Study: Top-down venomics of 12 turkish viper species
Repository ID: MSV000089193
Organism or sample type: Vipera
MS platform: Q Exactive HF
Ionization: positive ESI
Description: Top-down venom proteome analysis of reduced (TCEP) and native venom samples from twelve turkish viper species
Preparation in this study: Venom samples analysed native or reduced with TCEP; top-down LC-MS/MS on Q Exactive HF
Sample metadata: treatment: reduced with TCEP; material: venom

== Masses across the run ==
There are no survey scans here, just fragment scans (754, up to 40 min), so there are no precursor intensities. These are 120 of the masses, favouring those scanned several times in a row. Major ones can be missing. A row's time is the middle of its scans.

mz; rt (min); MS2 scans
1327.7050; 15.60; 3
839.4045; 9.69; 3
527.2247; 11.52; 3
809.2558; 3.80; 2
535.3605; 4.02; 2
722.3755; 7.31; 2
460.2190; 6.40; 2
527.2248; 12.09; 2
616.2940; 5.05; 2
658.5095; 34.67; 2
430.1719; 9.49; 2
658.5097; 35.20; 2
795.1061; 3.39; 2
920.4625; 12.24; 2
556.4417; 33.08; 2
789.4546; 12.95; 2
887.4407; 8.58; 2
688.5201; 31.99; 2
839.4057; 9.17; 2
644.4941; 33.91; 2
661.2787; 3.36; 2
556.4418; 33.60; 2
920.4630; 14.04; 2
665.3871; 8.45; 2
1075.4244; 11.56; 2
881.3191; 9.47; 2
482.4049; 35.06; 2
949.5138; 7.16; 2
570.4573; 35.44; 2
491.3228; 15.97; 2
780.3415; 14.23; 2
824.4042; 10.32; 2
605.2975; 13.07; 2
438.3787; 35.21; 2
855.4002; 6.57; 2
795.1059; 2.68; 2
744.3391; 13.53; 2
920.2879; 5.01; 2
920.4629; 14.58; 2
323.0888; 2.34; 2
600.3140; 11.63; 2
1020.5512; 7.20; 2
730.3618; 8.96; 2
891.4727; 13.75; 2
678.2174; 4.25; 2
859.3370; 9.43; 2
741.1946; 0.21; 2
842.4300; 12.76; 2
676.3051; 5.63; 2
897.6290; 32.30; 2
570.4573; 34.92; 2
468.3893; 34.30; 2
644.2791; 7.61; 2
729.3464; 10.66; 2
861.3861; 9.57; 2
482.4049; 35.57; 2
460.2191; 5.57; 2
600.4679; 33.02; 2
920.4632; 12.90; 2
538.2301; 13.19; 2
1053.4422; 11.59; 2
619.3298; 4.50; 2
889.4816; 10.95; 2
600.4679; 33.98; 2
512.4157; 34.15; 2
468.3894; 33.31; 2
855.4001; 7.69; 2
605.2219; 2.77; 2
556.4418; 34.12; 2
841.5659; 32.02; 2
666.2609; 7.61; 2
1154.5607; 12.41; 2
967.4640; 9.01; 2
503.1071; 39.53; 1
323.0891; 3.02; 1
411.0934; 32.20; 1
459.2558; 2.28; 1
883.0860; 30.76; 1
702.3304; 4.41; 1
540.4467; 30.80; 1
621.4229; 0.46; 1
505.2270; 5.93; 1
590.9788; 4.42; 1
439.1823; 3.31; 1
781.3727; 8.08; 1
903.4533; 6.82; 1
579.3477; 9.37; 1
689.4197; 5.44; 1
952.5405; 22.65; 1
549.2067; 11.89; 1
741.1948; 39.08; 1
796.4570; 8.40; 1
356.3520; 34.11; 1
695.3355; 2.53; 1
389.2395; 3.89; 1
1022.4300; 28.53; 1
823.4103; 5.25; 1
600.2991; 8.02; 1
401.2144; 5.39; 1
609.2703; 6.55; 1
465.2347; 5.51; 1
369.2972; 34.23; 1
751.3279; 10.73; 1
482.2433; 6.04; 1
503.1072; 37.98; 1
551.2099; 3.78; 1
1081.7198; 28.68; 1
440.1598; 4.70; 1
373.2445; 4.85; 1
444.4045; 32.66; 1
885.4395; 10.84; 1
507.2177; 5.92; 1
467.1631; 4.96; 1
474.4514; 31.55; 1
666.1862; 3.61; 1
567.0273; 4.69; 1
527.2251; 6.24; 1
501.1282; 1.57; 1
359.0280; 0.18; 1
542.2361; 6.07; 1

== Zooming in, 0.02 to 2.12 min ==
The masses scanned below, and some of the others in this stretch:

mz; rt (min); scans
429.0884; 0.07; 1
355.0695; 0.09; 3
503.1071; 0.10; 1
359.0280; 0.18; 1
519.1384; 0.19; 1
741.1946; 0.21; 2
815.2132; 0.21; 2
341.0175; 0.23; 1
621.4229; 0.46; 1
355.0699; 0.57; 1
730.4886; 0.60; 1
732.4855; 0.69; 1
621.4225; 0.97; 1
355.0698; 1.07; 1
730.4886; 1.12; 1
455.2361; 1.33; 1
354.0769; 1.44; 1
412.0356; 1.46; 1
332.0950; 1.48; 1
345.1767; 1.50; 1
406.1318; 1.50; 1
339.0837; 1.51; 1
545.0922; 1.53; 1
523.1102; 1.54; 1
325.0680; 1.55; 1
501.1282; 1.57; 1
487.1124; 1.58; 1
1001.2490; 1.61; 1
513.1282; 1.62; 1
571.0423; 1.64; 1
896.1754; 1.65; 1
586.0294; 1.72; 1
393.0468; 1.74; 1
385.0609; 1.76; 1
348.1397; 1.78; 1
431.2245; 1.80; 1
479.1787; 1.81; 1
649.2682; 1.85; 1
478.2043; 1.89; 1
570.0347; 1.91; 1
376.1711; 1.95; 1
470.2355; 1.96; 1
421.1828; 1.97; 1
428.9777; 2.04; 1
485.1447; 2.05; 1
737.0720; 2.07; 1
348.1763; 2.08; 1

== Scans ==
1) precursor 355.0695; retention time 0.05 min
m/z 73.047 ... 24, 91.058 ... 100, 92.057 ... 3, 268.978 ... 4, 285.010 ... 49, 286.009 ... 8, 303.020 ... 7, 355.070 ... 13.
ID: Reads as siloxane background ion.

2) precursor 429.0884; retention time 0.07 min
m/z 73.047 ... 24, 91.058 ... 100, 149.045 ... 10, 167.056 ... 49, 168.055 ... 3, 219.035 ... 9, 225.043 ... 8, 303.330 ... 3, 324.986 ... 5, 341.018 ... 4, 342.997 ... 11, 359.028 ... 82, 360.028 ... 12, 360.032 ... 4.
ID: Reads as siloxane background ion.

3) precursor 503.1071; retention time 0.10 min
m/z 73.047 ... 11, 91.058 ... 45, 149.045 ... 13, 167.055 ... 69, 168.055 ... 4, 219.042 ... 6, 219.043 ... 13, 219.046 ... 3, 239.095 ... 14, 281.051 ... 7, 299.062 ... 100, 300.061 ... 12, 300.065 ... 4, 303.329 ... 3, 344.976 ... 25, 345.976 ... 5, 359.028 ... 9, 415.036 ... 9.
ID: Reads as siloxane background ion.

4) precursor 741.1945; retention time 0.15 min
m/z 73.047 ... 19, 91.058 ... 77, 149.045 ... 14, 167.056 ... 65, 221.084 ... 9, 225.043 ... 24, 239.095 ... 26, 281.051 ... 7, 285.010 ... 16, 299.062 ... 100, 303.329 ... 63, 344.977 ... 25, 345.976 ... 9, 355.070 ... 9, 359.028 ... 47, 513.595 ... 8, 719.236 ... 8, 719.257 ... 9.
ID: Reads as siloxane background ion.

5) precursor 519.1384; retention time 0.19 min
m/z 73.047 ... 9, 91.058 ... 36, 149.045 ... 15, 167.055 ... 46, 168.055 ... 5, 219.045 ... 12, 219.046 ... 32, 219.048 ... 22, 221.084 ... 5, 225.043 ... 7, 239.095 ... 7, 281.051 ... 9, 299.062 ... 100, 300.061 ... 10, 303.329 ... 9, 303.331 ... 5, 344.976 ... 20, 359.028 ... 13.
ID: Reads as siloxane background ion.

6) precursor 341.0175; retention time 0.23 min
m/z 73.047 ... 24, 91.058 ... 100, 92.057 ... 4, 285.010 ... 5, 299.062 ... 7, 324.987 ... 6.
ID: Formula candidates: C14H14ClN2O2S2+, score 0.23. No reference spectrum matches.

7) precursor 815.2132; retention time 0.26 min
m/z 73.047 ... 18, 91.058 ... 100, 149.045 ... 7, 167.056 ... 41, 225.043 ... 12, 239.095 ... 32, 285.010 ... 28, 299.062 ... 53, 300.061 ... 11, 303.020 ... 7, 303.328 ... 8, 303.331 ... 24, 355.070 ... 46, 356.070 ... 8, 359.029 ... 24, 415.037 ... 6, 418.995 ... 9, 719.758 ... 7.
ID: Reads as siloxane background ion.

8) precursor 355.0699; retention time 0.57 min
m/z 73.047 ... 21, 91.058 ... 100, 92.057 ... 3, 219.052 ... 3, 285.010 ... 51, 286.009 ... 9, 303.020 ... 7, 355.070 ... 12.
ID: Reads as siloxane background ion.

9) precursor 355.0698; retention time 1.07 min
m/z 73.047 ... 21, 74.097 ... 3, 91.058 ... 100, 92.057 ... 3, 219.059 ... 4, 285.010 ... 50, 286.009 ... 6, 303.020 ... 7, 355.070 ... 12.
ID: Reads as siloxane background ion.

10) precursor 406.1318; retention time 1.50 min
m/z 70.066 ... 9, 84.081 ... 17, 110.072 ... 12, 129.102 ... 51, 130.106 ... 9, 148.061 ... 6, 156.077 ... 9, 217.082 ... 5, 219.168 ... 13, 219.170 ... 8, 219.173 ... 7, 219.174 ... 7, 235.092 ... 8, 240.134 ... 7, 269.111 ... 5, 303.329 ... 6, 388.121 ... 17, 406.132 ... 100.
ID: Composition C14H25NNaO11+; not identified further. This scan alone may not settle the call.

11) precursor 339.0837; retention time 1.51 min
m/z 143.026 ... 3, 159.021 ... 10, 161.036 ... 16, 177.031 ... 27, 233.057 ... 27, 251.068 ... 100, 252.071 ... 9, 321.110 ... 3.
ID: Precursor loses C6H10O5 to 177.031, C6H12O6 to 159.021. Formula candidates: C12H20O9P+, score 0.84. If C12H20O9P+: fragment formulas: 251.068 C9H16O6P+, 233.057 C9H14O5P+, 177.031 C6H10O4P+, 161.036 C6H10O3P+, 159.021 C6H8O3P+. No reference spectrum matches.

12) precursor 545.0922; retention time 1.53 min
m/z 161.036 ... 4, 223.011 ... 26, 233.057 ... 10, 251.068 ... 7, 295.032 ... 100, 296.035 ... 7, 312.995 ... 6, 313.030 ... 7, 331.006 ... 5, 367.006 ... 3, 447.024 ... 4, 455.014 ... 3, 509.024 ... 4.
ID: Formula candidates: C17H27N2O14P2+, score 0.29. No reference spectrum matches.

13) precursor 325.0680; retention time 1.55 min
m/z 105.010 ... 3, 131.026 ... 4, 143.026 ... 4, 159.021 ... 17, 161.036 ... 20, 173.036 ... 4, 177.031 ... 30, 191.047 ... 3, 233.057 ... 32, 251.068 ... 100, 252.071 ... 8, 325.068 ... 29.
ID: Precursor loses C2H2O3 to 251.068. Formula candidates: C11H18O9P+, score 0.78; C13H18KO7+, score 0.19. If C11H18O9P+: assigned ions: 251.068 C9H16O6P+, 233.057 C9H14O5P+, 177.031 C6H10O4P+, 161.036 C6H10O3P+, 159.021 C6H8O3P+. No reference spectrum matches.

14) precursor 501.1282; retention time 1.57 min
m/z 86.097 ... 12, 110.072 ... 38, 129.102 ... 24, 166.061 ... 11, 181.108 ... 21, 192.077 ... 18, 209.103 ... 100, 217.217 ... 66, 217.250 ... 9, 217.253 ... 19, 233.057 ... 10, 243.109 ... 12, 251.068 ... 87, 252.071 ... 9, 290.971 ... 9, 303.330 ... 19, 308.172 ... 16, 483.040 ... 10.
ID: The ion at 251.068 would be the monomer if this is a proton-bound dimer. Fragments with one fitting formula: 110.072 C5H8N3+, 86.097 C5H12N+. Often a marker: 110.072 (histidine immonium); isomers are possible. No formula scored well. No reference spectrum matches.

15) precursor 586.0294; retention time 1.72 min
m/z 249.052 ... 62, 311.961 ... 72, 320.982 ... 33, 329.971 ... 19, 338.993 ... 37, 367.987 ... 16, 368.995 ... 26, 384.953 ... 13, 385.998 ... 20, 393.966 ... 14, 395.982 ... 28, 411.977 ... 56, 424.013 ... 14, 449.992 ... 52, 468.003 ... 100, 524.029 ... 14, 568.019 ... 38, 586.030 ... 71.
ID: Precursor loses H2O to 568.019. Formula candidates: C27H18Cl2NO10+, score 0.16. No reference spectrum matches.

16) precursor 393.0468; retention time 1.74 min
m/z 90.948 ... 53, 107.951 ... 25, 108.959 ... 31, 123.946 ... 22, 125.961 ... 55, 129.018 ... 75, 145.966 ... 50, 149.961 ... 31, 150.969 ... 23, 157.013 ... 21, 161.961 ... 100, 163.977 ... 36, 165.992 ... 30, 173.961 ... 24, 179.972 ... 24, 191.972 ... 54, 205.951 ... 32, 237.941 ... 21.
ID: Reads as inorganic or metal-containing ion.

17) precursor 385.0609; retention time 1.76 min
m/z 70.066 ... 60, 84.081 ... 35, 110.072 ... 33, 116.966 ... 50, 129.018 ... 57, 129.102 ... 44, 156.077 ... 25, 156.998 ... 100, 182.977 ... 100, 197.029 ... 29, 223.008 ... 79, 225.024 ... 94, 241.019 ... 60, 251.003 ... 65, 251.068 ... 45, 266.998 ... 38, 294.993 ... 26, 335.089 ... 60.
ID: Precursor loses C6H10O5 to 223.008. Fragments with one fitting formula: 156.077 C6H10N3O2+, 129.018 C5H5O4+, 110.072 C5H8N3+, 84.081 C5H10N+. Often a marker: 110.072 (histidine immonium), 84.081 (lysine or pipecolate immonium); isomers are possible. No formula scored well. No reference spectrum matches.

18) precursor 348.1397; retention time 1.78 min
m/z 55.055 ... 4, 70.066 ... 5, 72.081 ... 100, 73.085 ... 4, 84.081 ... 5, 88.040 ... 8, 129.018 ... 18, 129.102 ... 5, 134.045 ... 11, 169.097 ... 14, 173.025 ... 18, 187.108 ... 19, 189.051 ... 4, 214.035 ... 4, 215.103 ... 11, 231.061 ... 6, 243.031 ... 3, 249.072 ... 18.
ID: Likely formula C13H21N3O8 ([M+H]+, ion C13H22N3O8+).
Fragment ions: 70.066 C4H8N+; 72.081 C4H10N+; 84.081 C5H10N+; 88.040 C3H6NO2+; 129.018 C5H5O4+; 134.045 C4H8NO4+; 169.097 C8H13N2O2+; 187.108 C8H15N2O3+; 189.051 C6H9N2O5+; 214.035 C8H8NO6+; 215.103 C9H15N2O4+; 231.061 C8H11N2O6+; 249.072 C8H13N2O7+ (C5H9NO lost)
Candidates for C13H21N3O8 [M+H]+, with the chance of each: Val-Asp-Asp, CC(C)C(N)C(=O)NC(CC(=O)O)C(=O)NC(CC(=O)O)C(=O)O 0.38; Asp-Asp-Val, CC(C)C(NC(=O)C(CC(=O)O)NC(=O)C(N)CC(=O)O)C(=O)O 0.04; CCCC(N)C(=O)NC(CC(=O)O)C(=O)NC(CC(=O)O)C(=O)O (in silico) 0.03; other 0.55

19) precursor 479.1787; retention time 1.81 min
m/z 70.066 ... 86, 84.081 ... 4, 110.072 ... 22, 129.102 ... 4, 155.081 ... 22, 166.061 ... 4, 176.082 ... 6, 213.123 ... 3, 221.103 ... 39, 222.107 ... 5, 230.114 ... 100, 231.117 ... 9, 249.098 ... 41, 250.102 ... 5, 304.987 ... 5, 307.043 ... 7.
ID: Fragments with one fitting formula: 155.081 C7H11N2O2+, 110.072 C5H8N3+. Often a marker: 110.072 (histidine immonium); isomers are possible. No formula scored well. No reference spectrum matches.

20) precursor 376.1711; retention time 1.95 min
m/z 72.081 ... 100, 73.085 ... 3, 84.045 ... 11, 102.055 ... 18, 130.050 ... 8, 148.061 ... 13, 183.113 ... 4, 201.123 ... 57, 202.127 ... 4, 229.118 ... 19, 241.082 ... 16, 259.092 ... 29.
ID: Tentatively Val-Glu-Glu, CC(C)C(N)C(=O)NC(CCC(=O)O)C(=O)NC(CCC(=O)O)C(=O)O or a related isomer (C15H25N3O8, [M+H]+). Likely class: Polypeptides.
Fragment ions: 72.081 C4H10N+; 84.045 C4H6NO+; 102.055 C4H8NO2+; 130.050 C5H8NO3+; 148.061 C5H10NO4+; 201.123 C9H17N2O3+; 229.118 C10H17N2O4+; 241.082 C10H13N2O5+; 259.092 C10H15N2O6+
Candidates for C15H25N3O8 [M+H]+, with the chance of each: Val-Glu-Glu, CC(C)C(N)C(=O)NC(CCC(=O)O)C(=O)NC(CCC(=O)O)C(=O)O 0.36; other 0.64

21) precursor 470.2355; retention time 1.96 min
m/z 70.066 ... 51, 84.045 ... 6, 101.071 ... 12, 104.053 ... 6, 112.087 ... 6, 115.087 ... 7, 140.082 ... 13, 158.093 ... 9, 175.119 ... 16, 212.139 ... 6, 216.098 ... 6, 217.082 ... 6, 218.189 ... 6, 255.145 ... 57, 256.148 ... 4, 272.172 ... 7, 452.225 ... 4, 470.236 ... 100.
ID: Likely formula C19H31N7O7 ([M+H]+, ion C19H32N7O7+).
Fragment ions: 70.066 C4H8N+; 84.045 C4H6NO+; 101.071 C4H9N2O+; 112.087 C5H10N3+; 115.087 C5H11N2O+; 140.082 C6H10N3O+; 158.093 C6H12N3O2+; 175.119 C6H15N4O2+; 212.139 C10H18N3O2+; 216.098 C8H14N3O4+; 217.082 C8H13N2O5+; 255.145 C11H19N4O3+; 272.172 C11H22N5O3+; 452.225 C19H30N7O6+ (H2O lost); 470.236 C19H32N7O7+ precursor

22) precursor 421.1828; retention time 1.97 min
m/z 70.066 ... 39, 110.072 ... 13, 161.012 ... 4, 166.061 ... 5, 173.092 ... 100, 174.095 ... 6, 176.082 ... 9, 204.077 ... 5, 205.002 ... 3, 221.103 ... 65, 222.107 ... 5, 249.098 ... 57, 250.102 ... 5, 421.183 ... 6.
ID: Tentatively O=C(O)CNC(=O)C1CCCN1C(=O)C(Cc1cnc[nH]1)NC(=O)C1CCC(=O)N1 or a related isomer (C18H24N6O6, [M+H]+).
Fragment ions: 70.066 C4H8N+; 110.072 C5H8N3+; 166.061 C7H8N3O2+; 173.092 C7H13N2O3+; 176.082 C9H10N3O+; 204.077 C10H10N3O2+; 221.103 C10H13N4O2+; 249.098 C11H13N4O3+; 421.183 C18H25N6O6+ precursor

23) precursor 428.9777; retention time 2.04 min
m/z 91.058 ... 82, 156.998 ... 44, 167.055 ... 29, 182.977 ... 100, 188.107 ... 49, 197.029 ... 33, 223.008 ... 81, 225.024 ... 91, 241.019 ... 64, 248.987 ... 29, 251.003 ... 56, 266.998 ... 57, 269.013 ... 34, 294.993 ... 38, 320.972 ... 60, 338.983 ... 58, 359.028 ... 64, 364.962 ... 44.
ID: Precursor loses CH2O2 + H2O to 364.962. No formula scored well. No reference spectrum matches.

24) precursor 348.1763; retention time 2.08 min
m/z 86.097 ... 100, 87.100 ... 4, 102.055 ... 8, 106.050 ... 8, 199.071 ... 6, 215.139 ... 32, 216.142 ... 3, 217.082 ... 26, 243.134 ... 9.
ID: Tentatively Ile-Glu-Ser, CCC(C)C(N)C(=O)NC(CCC(=O)O)C(=O)NC(CO)C(=O)O or a related isomer (C14H25N3O7, [M+H]+).
Fragment ions: 86.097 C5H12N+; 102.055 C4H8NO2+; 106.050 C3H8NO3+; 199.071 C8H11N2O4+; 215.139 C10H19N2O3+; 217.082 C8H13N2O5+; 243.134 C11H19N2O4+

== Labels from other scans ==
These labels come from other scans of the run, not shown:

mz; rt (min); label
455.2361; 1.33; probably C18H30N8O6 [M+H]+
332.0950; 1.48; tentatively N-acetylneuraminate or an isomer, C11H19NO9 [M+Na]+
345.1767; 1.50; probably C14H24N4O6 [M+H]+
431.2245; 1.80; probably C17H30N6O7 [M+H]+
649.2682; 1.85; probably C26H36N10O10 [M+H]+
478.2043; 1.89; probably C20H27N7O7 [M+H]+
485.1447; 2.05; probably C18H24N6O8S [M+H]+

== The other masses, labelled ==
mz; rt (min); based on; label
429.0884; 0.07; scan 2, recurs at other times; probably a siloxane background ion (perhaps background, or a peak's tail)
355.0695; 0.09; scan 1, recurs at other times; probably a siloxane background ion (perhaps background, or a peak's tail)
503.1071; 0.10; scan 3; probably a siloxane background ion
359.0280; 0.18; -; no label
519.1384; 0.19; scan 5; probably a siloxane background ion
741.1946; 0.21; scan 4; probably a siloxane background ion
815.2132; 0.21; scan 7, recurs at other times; probably a siloxane background ion (perhaps background, or a peak's tail)
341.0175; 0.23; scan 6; no label
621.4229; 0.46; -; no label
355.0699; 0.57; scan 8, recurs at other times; probably a siloxane background ion (perhaps background, or a peak's tail)
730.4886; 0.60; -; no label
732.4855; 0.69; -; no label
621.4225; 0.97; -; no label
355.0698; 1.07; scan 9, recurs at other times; probably a siloxane background ion (perhaps background, or a peak's tail)
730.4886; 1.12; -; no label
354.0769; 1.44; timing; probably [M+2Na-H]+ of the molecule that gives 332.0950 (tentatively N-acetylneuraminate or an isomer)
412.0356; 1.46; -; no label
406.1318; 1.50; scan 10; probably C14H25NNaO11+
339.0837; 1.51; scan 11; no label
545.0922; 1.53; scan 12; no label
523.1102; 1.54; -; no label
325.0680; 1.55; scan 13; no label
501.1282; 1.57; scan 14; no label
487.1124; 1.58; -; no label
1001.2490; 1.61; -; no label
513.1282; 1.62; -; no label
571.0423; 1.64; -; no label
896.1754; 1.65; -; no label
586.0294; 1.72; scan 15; no label
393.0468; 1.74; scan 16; probably an inorganic or metal-containing ion
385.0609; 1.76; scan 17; no label
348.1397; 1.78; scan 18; probably C13H21N3O8 [M+H]+
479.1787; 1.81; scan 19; no label
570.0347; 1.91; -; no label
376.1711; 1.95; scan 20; tentatively Val-Glu-Glu or an isomer, C15H25N3O8 [M+H]+
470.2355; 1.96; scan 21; probably C19H31N7O7 [M+H]+
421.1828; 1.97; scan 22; tentatively O=C(O)CNC(=O)C1CCCN1C(=O)C(Cc1cnc[nH]1)NC(=O)C1CCC(=O)N1 or an isomer, C18H24N6O6 [M+H]+
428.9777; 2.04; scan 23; no label
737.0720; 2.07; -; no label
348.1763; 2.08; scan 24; tentatively Ile-Glu-Ser or an isomer, C14H25N3O7 [M+H]+

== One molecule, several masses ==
- At 1.48 min, 2 masses probably come from one molecule, tentatively N-acetylneuraminate or an isomer (C11H19NO9): 332.0950 [M+Na]+ and 354.0769 [M+2Na-H]+.